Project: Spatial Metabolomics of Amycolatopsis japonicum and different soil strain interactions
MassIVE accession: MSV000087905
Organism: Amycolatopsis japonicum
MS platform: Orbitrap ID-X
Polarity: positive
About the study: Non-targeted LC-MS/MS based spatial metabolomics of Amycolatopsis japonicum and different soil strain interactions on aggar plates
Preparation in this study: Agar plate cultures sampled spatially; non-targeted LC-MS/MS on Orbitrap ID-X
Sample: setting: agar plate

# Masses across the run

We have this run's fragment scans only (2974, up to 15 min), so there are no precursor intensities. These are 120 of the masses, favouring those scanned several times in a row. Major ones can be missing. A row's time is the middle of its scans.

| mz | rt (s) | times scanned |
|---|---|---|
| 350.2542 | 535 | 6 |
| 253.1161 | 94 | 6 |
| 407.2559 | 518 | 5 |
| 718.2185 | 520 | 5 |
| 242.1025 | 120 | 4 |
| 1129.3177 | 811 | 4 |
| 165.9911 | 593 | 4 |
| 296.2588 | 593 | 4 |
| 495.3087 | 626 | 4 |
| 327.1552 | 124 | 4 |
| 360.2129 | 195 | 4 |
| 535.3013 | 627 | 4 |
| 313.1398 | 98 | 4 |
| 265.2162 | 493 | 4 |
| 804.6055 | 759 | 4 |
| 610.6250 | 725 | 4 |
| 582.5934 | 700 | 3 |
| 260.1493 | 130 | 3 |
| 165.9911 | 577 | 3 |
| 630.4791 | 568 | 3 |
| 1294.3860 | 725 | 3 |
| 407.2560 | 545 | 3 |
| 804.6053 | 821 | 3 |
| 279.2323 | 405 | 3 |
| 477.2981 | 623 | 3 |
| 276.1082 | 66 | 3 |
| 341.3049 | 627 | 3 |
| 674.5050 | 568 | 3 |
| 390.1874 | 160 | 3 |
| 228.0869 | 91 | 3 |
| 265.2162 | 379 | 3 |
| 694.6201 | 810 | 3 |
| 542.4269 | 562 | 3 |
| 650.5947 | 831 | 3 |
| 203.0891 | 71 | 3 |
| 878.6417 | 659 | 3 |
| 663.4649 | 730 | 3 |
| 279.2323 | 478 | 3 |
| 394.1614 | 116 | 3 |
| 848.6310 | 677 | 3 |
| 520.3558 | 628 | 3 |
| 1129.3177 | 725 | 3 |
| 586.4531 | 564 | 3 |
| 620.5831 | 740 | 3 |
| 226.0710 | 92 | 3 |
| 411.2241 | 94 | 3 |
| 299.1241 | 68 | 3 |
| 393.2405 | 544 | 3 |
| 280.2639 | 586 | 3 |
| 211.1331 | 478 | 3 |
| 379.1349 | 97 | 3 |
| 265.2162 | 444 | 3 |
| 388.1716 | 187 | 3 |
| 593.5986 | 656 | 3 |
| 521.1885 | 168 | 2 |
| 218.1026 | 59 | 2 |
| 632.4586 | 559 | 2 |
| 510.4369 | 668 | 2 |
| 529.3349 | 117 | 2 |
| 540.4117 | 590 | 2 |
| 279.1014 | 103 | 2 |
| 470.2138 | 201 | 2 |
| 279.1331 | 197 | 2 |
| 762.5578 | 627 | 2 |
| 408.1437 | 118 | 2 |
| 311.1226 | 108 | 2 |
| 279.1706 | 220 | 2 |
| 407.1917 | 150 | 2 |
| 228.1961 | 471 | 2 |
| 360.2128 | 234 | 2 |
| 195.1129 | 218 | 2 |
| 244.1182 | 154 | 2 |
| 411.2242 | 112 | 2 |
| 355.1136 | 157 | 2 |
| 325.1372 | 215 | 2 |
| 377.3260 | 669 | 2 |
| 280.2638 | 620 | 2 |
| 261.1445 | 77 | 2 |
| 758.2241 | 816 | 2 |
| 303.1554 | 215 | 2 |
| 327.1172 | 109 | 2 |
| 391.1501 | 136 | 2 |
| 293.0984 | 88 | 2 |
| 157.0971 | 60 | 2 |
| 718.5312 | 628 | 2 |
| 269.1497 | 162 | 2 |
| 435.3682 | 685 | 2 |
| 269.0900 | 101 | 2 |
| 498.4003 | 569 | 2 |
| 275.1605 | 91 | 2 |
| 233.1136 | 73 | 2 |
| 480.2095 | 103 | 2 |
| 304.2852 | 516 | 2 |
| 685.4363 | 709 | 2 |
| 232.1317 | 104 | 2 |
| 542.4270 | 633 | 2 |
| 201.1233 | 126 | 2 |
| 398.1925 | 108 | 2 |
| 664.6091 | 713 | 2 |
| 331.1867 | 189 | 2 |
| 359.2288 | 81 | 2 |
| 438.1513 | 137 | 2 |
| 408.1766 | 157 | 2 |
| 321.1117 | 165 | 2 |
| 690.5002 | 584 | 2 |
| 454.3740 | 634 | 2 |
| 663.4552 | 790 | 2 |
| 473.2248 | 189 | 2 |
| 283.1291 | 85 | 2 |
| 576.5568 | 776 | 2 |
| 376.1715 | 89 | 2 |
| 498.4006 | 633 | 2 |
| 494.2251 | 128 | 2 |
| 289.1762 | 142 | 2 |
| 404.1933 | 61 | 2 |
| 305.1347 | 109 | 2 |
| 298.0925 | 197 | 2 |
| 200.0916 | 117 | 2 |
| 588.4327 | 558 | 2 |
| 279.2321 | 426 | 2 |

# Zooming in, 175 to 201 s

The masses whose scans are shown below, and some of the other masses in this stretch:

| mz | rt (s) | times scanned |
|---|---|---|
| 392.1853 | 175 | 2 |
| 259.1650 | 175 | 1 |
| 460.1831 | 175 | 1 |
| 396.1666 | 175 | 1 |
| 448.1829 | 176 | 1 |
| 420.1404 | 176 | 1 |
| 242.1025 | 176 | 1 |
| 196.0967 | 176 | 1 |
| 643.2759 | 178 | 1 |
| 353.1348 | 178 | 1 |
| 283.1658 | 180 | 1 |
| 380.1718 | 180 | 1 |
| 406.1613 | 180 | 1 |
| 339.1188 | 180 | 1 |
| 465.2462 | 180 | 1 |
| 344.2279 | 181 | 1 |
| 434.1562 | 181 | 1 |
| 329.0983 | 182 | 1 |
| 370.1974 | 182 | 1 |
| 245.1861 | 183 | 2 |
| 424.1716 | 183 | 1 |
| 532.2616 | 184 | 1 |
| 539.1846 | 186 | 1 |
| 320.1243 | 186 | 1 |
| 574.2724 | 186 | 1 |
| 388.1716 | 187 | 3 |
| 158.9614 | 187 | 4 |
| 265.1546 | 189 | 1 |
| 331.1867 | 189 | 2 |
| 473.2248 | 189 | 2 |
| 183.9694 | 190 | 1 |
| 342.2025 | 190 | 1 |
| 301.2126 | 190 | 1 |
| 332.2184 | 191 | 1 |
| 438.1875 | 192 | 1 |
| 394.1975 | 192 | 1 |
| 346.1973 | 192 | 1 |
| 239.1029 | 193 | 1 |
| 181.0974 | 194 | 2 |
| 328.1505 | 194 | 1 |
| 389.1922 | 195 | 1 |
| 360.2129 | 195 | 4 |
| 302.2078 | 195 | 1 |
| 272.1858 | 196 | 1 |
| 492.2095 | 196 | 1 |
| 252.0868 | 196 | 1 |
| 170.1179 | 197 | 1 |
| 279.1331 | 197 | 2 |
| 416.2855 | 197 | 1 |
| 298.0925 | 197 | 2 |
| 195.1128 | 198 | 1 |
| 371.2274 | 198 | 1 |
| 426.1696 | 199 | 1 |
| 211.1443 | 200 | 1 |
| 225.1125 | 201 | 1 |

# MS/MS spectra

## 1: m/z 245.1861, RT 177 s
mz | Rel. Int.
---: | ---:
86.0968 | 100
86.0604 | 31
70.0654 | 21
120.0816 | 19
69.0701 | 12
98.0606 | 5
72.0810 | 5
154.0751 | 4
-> Tentatively Leucylleucine, CC(C)CC(N)C(=O)NC(CC(C)C)C(=O)O or a related isomer (C12H24N2O3, [M+H]+).
Structure candidates for C12H24N2O3 [M+H]+, most likely first:
  Leucylleucine, CC(C)CC(N)C(=O)NC(CC(C)C)C(=O)O (0.10)
  Isoleucylisoleucine, CCC(C)C(N)C(=O)NC(C(=O)O)C(C)CC (0.05)
  H-Leu-Ile-OH, CCC(C)C(NC(=O)C(N)CC(C)C)C(=O)O (0.04)
  none of these (0.81)
Peak formulas, by exact mass:
  69.0701 C5H9+
  70.0654 C4H8N+
  72.0810 C4H10N+
  86.0604 C4H8NO+
  86.0968 C5H12N+
  98.0606 C5H8NO+
  120.0816 C8H10N+

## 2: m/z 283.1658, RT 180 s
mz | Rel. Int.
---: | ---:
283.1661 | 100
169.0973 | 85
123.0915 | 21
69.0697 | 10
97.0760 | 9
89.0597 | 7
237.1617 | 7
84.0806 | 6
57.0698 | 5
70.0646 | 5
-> The ion is C14H23N2O4+.
Peak formulas, by exact mass:
  57.0698 C4H9+
  69.0697 C5H9+
  70.0646 C4H8N+
  84.0806 C5H10N+
  97.0760 C5H9N2+
  123.0915 C7H11N2+
  169.0973 C8H13N2O2+
  283.1661 C14H23N2O4+ precursor

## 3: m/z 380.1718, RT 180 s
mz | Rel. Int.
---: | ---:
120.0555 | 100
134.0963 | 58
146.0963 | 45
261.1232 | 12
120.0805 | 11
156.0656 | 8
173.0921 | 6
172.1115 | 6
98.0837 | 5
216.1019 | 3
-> Tentative composition C20H22N5O3+. Another ion of the same compound would help confirm this.
Peak formulas, by exact mass:
  120.0555 C6H6N3+
  120.0805 C8H10N+
  134.0963 C9H12N+
  146.0963 C10H12N+
  156.0656 C7H10NO3+
  172.1115 C12H14N+
  173.0921 C7H13N2O3+
  261.1232 C14H17N2O3+

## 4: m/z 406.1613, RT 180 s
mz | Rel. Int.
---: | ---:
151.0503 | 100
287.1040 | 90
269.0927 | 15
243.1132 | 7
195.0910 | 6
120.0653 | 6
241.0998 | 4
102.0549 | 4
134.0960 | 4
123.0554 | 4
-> Tentative composition C19H24N3O7+.
Peak formulas, by exact mass:
  120.0653 C4H10NO3+
  151.0503 C7H7N2O2+
  195.0910 C13H11N2+
  243.1132 C14H15N2O2+
  269.0927 C15H13N2O3+
  287.1040 C18H13N3O+•

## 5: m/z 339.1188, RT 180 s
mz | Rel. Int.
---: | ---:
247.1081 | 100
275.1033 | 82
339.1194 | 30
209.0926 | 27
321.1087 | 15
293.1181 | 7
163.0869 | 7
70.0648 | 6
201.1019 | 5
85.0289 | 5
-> Ion C15H19N2O7+, likely [M+H]+ of C15H18N2O7; structure open. Class: Carboxylic acids and derivatives.
Peak formulas, by exact mass:
  70.0648 C4H8N+
  85.0289 C4H5O2+
  163.0869 C9H11N2O+
  201.1019 C12H13N2O+
  209.0926 C10H13N2O3+
  247.1081 C13H15N2O3+ loss of C2H4O4
  275.1033 C14H15N2O4+ loss of CH2O2 + H2O
  321.1087 C15H17N2O6+ loss of H2O
  339.1194 C15H19N2O7+ precursor

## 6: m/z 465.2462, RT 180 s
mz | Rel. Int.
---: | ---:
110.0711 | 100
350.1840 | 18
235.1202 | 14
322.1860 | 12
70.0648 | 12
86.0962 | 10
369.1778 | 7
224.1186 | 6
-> Small ions: 110.0711 C5H8N3+, 86.0962 C5H12N+, 70.0648 C4H8N+. Possible markers: 110.0711 (histidine immonium). Tentative formulas, best first: C21H33N6O6+ 0.20.

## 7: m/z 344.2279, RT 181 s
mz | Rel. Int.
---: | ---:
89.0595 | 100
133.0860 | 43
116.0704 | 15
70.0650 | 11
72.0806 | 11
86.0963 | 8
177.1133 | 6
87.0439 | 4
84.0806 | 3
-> Best structure, with high confidence: heptaethylene glycol, OCCOCCOCCOCCOCCOCCOCCO (C14H30O8, [M+NH4]+).
Structure candidates for C14H30O8 [M+NH4]+, most likely first:
  heptaethylene glycol, OCCOCCOCCOCCOCCOCCOCCO (0.98)
  none of these (0.02)
Peak formulas, by exact mass:
  87.0439 C4H7O2+
  89.0595 C4H9O2+
  133.0860 C6H13O3+

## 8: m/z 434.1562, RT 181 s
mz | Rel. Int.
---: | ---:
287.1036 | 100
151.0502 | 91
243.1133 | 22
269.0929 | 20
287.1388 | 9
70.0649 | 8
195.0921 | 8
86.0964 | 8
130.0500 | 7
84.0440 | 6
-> Small ions: 130.0500 C5H8NO3+, 86.0964 C5H12N+, 84.0440 C4H6NO+, 70.0649 C4H8N+.

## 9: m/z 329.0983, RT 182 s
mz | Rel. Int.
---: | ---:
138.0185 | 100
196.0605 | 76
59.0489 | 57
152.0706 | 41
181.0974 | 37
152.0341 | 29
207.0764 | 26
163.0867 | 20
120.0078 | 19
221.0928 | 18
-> Tentative composition C13H17N2O8+.
Peak formulas, by exact mass:
  59.0489 C3H7O+
  138.0185 C6H4NO3+
  152.0341 C7H6NO3+
  152.0706 C8H10NO2+
  163.0867 C9H11N2O+
  181.0974 C9H13N2O2+
  196.0605 C9H10NO4+
  207.0764 C10H11N2O3+
  221.0928 C11H13N2O3+

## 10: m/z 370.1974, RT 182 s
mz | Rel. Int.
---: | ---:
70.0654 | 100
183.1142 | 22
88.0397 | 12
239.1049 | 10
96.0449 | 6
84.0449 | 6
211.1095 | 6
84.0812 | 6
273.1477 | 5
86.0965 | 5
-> Ion C17H28N3O6+, likely [M+H]+ of C17H27N3O6; structure open.
Peak formulas, by exact mass:
  70.0654 C4H8N+
  84.0449 C4H6NO+
  84.0812 C5H10N+
  86.0965 C5H12N+
  88.0397 C3H6NO2+
  96.0449 C5H6NO+
  239.1049 C14H13N3O+•

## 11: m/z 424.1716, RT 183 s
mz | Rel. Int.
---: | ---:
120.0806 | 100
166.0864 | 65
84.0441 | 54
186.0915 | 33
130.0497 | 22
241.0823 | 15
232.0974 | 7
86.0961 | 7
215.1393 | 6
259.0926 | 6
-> Ion C19H26N3O8+, likely [M+H]+ of C19H25N3O8; structure open.
Structure candidates for C19H25N3O8 [M+H]+, most likely first:
  NC(CCC(=O)O)C(=O)NC(CCC(=O)NC(Cc1ccccc1)C(=O)O)C(=O)O (0.08)
  NC(CCC(=O)NC(Cc1ccccc1)C(=O)O)C(=O)NC(CCC(=O)O)C(=O)O (in silico) (0.03)
  none of these (0.89)
Peak formulas, by exact mass:
  84.0441 C4H6NO+
  86.0961 C5H12N+
  120.0806 C8H10N+
  130.0497 C5H8NO3+
  166.0864 C9H12NO2+
  186.0915 C12H12NO+
  215.1393 C10H19N2O3+
  232.0974 C13H14NO3+
  241.0823 C10H13N2O5+
  259.0926 C10H15N2O6+

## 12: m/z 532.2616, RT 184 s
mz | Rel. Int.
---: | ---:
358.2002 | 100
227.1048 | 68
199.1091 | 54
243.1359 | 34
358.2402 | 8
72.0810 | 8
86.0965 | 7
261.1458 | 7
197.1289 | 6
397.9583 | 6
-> Small ions: 86.0965 C5H12N+, 72.0810 C4H10N+.

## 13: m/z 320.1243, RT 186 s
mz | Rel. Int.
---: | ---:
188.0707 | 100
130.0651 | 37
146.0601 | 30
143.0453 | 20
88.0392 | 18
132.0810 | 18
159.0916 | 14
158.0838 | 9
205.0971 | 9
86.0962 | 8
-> Tentatively aspartyltryptophan, NC(CC(=O)O)C(=O)NC(Cc1c[nH]c2ccccc12)C(=O)O or a related isomer (C15H17N3O5, [M+H]+). Class: Carboxylic acids and derivatives.
Peak formulas, by exact mass:
  86.0962 C5H12N+
  88.0392 C3H6NO2+
  130.0651 C9H8N+
  132.0810 C9H10N+
  143.0453 C5H7N2O3+
  146.0601 C9H8NO+
  159.0916 C10H11N2+
  188.0707 C11H10NO2+
  205.0971 C11H13N2O2+

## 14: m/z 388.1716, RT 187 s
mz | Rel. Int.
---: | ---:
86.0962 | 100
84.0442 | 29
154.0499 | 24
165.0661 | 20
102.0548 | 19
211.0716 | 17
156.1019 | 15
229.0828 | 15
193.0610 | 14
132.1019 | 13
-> Tentative composition C16H26N3O8+.
Peak formulas, by exact mass:
  84.0442 C4H6NO+
  86.0962 C5H12N+
  102.0548 C4H8NO2+
  132.1019 C6H14NO2+
  154.0499 C7H8NO3+
  156.1019 C8H14NO2+
  165.0661 C8H9N2O2+
  193.0610 C9H9N2O3+
  211.0716 C9H11N2O4+

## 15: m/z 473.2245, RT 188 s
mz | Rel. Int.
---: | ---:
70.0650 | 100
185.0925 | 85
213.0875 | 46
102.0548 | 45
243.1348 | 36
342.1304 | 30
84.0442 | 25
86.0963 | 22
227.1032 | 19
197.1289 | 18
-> Ion C20H33N4O9+, likely [M+H]+ of C20H32N4O9; structure open.
Peak formulas, by exact mass:
  70.0650 C4H8N+
  84.0442 C4H6NO+
  86.0963 C5H12N+
  102.0548 C4H8NO2+
  185.0925 C8H13N2O3+
  197.1289 C10H17N2O2+
  213.0875 C9H13N2O4+
  227.1032 C10H15N2O4+

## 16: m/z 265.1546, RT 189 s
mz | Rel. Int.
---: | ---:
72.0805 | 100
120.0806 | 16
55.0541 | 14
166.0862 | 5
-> Likely Valylphenylalanine, CC(C)C(N)C(=O)NC(Cc1ccccc1)C(=O)O or a close isomer (C14H20N2O3, [M+H]+). Class: Carboxylic acids and derivatives.
Peak formulas, by exact mass:
  55.0541 C4H7+
  72.0805 C4H10N+
  120.0806 C8H10N+
  166.0862 C9H12NO2+ loss of C5H9NO

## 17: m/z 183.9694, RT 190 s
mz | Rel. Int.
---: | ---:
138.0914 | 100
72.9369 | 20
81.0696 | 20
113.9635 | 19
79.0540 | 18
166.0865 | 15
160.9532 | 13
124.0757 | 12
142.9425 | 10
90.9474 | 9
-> Reads as inorganic or metal-containing ion. This scan alone may not settle the call.

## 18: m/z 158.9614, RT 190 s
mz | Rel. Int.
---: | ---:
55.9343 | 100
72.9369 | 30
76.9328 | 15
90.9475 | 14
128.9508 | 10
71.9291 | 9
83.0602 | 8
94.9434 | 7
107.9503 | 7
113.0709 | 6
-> Reads as salt cluster ion.

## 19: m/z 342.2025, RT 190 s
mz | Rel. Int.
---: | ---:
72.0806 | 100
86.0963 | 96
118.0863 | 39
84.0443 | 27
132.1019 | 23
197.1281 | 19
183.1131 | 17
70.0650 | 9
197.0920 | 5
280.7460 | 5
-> The ion is C16H28N3O5+.
Structure candidates, most likely first:
  Glu-Ile-Val, CCC(C)C(NC(=O)C(N)CCC(=O)O)C(=O)NC(C(=O)O)C(C)C as [M+H-H2O]+ (0.11)
  CCC(C)C(NC(=O)C1CCC(=O)N1)C(=O)NC(C(=O)O)C(C)C as [M+H]+ (in silico) (0.09)
  none of these (0.80)
Peak formulas, by exact mass:
  70.0650 C4H8N+
  72.0806 C4H10N+
  84.0443 C4H6NO+
  86.0963 C5H12N+
  118.0863 C5H12NO2+
  132.1019 C6H14NO2+
  183.1131 C9H15N2O2+
  197.0920 C9H13N2O3+
  197.1281 C10H17N2O2+

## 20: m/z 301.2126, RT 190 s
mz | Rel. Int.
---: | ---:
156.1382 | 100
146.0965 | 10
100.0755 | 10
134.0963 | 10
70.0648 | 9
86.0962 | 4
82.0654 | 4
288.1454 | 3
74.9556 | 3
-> Ion C15H29N2O4+, likely [M+H]+ of C15H28N2O4; structure open.
Structure candidates for C15H28N2O4 [M+H]+, most likely first:
  CC(C)CC(=O)NC(C(=O)NC(C(=O)O)C(C)C)C(C)C (0.12)
  none of these (0.88)
Peak formulas, by exact mass:
  70.0648 C4H8N+
  82.0654 C5H8N+
  86.0962 C5H12N+
  100.0755 C5H10NO+
  134.0963 C9H12N+
  146.0965 C10H12N+
  156.1382 C9H18NO+

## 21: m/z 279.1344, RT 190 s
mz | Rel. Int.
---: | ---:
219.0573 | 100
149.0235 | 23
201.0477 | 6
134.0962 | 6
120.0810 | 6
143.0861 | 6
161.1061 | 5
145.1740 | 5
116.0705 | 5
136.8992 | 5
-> Tentative composition C14H19N2O4+. The call may need more than this one scan. Much of the strong signal is not assigned to this ion.

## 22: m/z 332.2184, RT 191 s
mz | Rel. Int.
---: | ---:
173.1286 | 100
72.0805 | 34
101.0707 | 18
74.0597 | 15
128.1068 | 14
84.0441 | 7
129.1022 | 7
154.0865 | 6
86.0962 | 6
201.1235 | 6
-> Ion C15H30N3O5+, likely [M+H]+ of C15H29N3O5; structure open.
Structure candidates for C15H29N3O5 [M+H]+, most likely first:
  Thr-Val-Leu, CC(C)CC(NC(=O)C(NC(=O)C(N)C(C)O)C(C)C)C(=O)O (0.21)
  Thr-Val-Ile, CCC(C)C(NC(=O)C(NC(=O)C(N)C(C)O)C(C)C)C(=O)O (0.09)
  none of these (0.70)
Peak formulas, by exact mass:
  72.0805 C4H10N+
  74.0597 C3H8NO+
  84.0441 C4H6NO+
  86.0962 C5H12N+
  101.0707 C4H9N2O+
  128.1068 C7H14NO+
  129.1022 C6H13N2O+
  154.0865 C8H12NO2+
  173.1286 C8H17N2O2+
  201.1235 C9H17N2O3+

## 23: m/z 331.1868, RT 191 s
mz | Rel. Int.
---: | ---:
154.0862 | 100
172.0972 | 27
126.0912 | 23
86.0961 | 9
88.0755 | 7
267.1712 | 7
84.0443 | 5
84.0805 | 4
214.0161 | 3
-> Ion C15H27N2O6+, likely [M+H]+ of C15H26N2O6; structure open. Class: Carboxylic acids and derivatives.
Peak formulas, by exact mass:
  84.0443 C4H6NO+
  86.0961 C5H12N+
  88.0755 C4H10NO+
  126.0912 C7H12NO+
  154.0862 C8H12NO2+
  172.0972 C8H14NO3+

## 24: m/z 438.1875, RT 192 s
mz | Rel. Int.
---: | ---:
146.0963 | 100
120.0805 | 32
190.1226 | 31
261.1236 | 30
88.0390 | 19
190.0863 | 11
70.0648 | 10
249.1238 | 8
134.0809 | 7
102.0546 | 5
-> Tentative composition C20H28N3O8+. Another ion of the same compound would help confirm this.
Peak formulas, by exact mass:
  70.0648 C4H8N+
  88.0390 C3H6NO2+
  102.0546 C4H8NO2+
  120.0805 C8H10N+
  134.0809 C5H12NO3+
  146.0963 C10H12N+
  190.0863 C11H12NO2+
  190.1226 C12H16NO+
  249.1238 C13H17N2O3+
  261.1236 C14H17N2O3+

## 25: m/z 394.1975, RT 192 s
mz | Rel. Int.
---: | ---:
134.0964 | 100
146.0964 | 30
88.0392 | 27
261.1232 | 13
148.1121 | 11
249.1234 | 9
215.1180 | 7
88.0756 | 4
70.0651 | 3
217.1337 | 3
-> Tentative composition C19H28N3O6+.
Peak formulas, by exact mass:
  88.0392 C3H6NO2+
  88.0756 C4H10NO+
  134.0964 C9H12N+
  146.0964 C10H12N+
  148.1121 C10H14N+
  215.1180 C13H15N2O+
  249.1234 C13H17N2O3+
  261.1232 C14H17N2O3+

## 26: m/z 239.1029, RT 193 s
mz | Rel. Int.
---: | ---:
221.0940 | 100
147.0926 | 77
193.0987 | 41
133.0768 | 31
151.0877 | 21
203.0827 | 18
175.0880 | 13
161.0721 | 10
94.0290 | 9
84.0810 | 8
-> The ion is C11H15N2O4+. Another ion of the same compound would help confirm this.

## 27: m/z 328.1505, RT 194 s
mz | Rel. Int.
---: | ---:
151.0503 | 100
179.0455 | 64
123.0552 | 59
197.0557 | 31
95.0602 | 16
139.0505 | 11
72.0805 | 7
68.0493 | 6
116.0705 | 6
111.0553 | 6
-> Ion C14H22N3O6+, likely [M+H]+ of C14H21N3O6; structure open. Class: Carboxylic acids and derivatives.
Peak formulas, by exact mass:
  68.0493 C4H6N+
  72.0805 C4H10N+
  95.0602 C5H7N2+
  111.0553 C5H7N2O+
  116.0705 C5H10NO2+
  123.0552 C6H7N2O+
  139.0505 C6H7N2O2+
  151.0503 C7H7N2O2+
  179.0455 C8H7N2O3+
  197.0557 C8H9N2O4+

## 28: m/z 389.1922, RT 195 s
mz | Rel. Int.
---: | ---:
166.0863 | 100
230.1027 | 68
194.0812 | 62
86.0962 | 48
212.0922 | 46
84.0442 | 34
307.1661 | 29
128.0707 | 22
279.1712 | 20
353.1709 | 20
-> Ion C17H29N2O8+, likely [M+H]+ of C17H28N2O8; structure open.
Peak formulas, by exact mass:
  84.0442 C4H6NO+
  86.0962 C5H12N+
  128.0707 C6H10NO2+
  166.0863 C9H12NO2+
  194.0812 C10H12NO3+
  212.0922 C10H14NO4+
  230.1027 C10H16NO5+
  307.1661 C16H23N2O4+
  353.1709 C17H25N2O6+ loss of 2 H2O

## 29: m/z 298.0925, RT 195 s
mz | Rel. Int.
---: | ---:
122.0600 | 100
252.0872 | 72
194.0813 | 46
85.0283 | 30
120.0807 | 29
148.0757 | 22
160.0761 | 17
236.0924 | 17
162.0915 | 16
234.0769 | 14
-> Ion C13H16NO7+, likely [M+H]+ of C13H15NO7; structure open.
Peak formulas, by exact mass:
  85.0283 C4H5O2+
  120.0807 C8H10N+
  122.0600 C7H8NO+
  148.0757 C9H10NO+
  160.0761 C10H10NO+
  162.0915 C10H12NO+
  194.0813 C10H12NO3+
  236.0924 C12H14NO4+ loss of CH2O3
  252.0872 C12H14NO5+ loss of CH2O2

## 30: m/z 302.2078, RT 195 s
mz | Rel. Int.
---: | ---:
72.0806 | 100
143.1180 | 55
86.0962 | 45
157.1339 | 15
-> Ion C14H28N3O4+, likely [M+H]+ of C14H27N3O4; structure open.
Structure candidates for C14H27N3O4 [M+H]+, most likely first:
  Ala-Val-Ile, CCC(C)C(NC(=O)C(NC(=O)C(C)N)C(C)C)C(=O)O (0.17)
  Ala-Val-Leu, CC(C)CC(NC(=O)C(NC(=O)C(C)N)C(C)C)C(=O)O (0.12)
  none of these (0.71)
Peak formulas, by exact mass:
  72.0806 C4H10N+
  86.0962 C5H12N+
  143.1180 C7H15N2O+
  157.1339 C8H17N2O+

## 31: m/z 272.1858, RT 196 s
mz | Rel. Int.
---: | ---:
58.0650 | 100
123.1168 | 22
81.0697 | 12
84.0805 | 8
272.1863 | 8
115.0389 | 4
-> The ion is C14H26NO4+. Class: Fatty Acyls.
Peak formulas, by exact mass:
  58.0650 C3H8N+
  81.0697 C6H9+
  84.0805 C5H10N+
  115.0389 C5H7O3+
  123.1168 C9H15+
  272.1863 C14H26NO4+ precursor

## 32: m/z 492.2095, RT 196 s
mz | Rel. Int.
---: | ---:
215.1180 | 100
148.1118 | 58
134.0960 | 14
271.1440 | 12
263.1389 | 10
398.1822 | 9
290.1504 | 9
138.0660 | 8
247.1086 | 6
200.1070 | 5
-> Small ions: 148.1118 C10H14N+, 138.0660 C6H8N3O+, 134.0960 C9H12N+. Tentative formulas, best first: C22H30N5O8+ 0.10.

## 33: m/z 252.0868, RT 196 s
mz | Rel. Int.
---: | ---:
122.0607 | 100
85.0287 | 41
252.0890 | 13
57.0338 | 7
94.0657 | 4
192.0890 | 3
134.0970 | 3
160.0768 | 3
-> Ion C12H14NO5+, likely [M+H]+ of C12H13NO5; structure open. This scan alone may not settle the call.
Structure candidates for C12H13NO5 [M+H]+, most likely first:
  O=C1OC(CO)CN1c1ccc2c(c1)OCCO2 (0.10)
  C=CCC(C=O)=C1OC2CC(=O)N2C1C(=O)OC (0.04)
  COC(=O)C1CCC(=O)N1CC(=O)c1ccco1 (0.04)
  none of these (0.82)
Peak formulas, by exact mass:
  57.0338 C3H5O+
  85.0287 C4H5O2+
  122.0607 C7H8NO+
  252.0890 C12H14NO5+ precursor

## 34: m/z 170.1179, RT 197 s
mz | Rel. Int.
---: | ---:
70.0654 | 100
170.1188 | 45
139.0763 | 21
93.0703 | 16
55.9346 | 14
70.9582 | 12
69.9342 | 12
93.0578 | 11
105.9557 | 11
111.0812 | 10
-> The ion is C9H16NO2+.
Peak formulas, by exact mass:
  70.0654 C4H8N+
  93.0578 C6H7N+•
  93.0703 C7H9+ loss of C2H7NO2
  111.0812 C7H11O+ loss of C2H5NO
  170.1188 C9H16NO2+ precursor

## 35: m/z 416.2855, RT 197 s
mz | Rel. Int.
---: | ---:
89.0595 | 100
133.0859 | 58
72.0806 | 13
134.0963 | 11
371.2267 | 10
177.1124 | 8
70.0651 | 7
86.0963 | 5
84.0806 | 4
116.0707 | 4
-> Ion C18H42NO9+, likely [M+NH4]+ of C18H38O9; structure open. Class: Organooxygen compounds.
Structure candidates for C18H38O9 [M+NH4]+, most likely first:
  3,6,9,12,15,18,21,24-octaoxahexacosan-1-ol, CCOCCOCCOCCOCCOCCOCCOCCOCCO (0.41)
  none of these (0.59)
Peak formulas, by exact mass:
  89.0595 C4H9O2+
  133.0859 C6H13O3+
  177.1124 C8H17O4+
  371.2267 C16H35O9+ loss of C2H7N

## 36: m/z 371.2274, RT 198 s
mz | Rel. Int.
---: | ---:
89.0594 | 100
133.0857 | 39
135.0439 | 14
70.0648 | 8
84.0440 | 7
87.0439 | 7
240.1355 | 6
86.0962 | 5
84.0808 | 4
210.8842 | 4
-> Likely Octaethylene glycol, OCCOCCOCCOCCOCCOCCOCCOCCO (C16H34O9, [M+H]+).
Structure candidates for C16H34O9 [M+H]+, most likely first:
  Octaethylene glycol, OCCOCCOCCOCCOCCOCCOCCOCCO (0.77)
  none of these (0.23)
Peak formulas, by exact mass:
  87.0439 C4H7O2+
  89.0594 C4H9O2+
  133.0857 C6H13O3+
  135.0439 C8H7O2+

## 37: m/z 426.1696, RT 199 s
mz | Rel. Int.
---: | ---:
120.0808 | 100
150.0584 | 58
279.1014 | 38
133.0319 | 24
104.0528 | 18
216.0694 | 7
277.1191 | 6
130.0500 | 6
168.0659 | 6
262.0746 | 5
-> Ion C19H28N3O6S+, likely [M+H]+ of C19H27N3O6S; structure open. Class: Carboxylic acids and derivatives.
Structure candidates for C19H27N3O6S [M+H]+, most likely first:
  CSCCC(NC(=O)CCC(NC(=O)C(N)Cc1ccccc1)C(=O)O)C(=O)O (in silico) (0.22)
  Phe-Glu-Met, CSCCC(NC(=O)C(CCC(=O)O)NC(=O)C(N)Cc1ccccc1)C(=O)O (0.04)
  none of these (0.74)
Peak formulas, by exact mass:
  104.0528 C4H10NS+
  120.0808 C8H10N+
  130.0500 C5H8NO3+
  133.0319 C5H9O2S+
  150.0584 C5H12NO2S+
  168.0659 C8H10NO3+
  216.0694 C9H14NO3S+
  262.0746 C10H16NO5S+

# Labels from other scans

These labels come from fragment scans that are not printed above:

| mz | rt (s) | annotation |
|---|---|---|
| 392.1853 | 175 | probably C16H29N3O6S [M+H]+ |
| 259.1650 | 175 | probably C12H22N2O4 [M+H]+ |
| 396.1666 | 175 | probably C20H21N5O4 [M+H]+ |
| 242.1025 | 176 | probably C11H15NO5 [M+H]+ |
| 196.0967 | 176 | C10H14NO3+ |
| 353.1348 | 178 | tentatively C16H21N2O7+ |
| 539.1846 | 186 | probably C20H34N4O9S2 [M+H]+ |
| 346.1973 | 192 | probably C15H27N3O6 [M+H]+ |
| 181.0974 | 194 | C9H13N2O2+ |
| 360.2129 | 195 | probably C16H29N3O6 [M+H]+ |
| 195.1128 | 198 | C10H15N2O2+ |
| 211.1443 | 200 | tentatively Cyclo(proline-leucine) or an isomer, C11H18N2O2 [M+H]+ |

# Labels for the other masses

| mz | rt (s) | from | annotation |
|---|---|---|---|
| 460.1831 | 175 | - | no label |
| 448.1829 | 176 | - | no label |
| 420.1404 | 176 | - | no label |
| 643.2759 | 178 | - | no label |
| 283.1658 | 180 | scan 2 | C14H23N2O4+ |
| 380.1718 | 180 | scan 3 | tentatively C20H22N5O3+ |
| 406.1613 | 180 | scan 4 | tentatively C19H24N3O7+ |
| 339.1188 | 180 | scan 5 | probably C15H18N2O7 [M+H]+ |
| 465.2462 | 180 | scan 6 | no label |
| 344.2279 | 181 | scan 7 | heptaethylene glycol, C14H30O8 [M+NH4]+, usually a lab contaminant |
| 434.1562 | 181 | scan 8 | no label |
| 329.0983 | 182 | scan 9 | tentatively C13H17N2O8+ |
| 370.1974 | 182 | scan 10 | probably C17H27N3O6 [M+H]+ |
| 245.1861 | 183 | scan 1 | tentatively Leucylleucine or an isomer, C12H24N2O3 [M+H]+ |
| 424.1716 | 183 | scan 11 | probably C19H25N3O8 [M+H]+ |
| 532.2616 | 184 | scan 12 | no label |
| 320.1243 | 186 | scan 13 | tentatively aspartyltryptophan or an isomer, C15H17N3O5 [M+H]+ |
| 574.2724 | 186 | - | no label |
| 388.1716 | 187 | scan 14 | tentatively C16H26N3O8+ |
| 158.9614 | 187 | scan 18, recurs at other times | probably a salt cluster ion (perhaps background, or a peak's tail) |
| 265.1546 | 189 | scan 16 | likely Valylphenylalanine or an isomer, C14H20N2O3 [M+H]+ |
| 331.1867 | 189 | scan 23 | probably C15H26N2O6 [M+H]+ |
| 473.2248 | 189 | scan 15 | probably C20H32N4O9 [M+H]+ |
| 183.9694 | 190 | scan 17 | probably an inorganic or metal-containing ion |
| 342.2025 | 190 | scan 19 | C16H28N3O5+ |
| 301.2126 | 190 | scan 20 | probably C15H28N2O4 [M+H]+ |
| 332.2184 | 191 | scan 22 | probably C15H29N3O5 [M+H]+ |
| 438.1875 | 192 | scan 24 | tentatively C20H28N3O8+ |
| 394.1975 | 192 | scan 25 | tentatively C19H28N3O6+ |
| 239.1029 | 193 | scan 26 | probably C11H15N2O4+ |
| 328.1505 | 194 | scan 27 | probably C14H21N3O6 [M+H]+ |
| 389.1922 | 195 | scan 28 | probably C17H28N2O8 [M+H]+ |
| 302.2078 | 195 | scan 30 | probably C14H27N3O4 [M+H]+ |
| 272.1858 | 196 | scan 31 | C14H26NO4+ |
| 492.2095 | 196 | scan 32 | no label |
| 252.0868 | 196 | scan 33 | probably C12H13NO5 [M+H]+ |
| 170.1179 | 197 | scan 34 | C9H16NO2+ |
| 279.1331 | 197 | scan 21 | tentatively C14H19N2O4+ (the spectrum may be mixed) |
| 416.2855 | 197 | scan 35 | probably C18H38O9 [M+NH4]+ |
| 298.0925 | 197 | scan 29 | probably C13H15NO7 [M+H]+ |
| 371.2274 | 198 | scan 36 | likely Octaethylene glycol, C16H34O9 [M+H]+, usually a lab contaminant |
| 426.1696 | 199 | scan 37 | probably C19H27N3O6S [M+H]+ |
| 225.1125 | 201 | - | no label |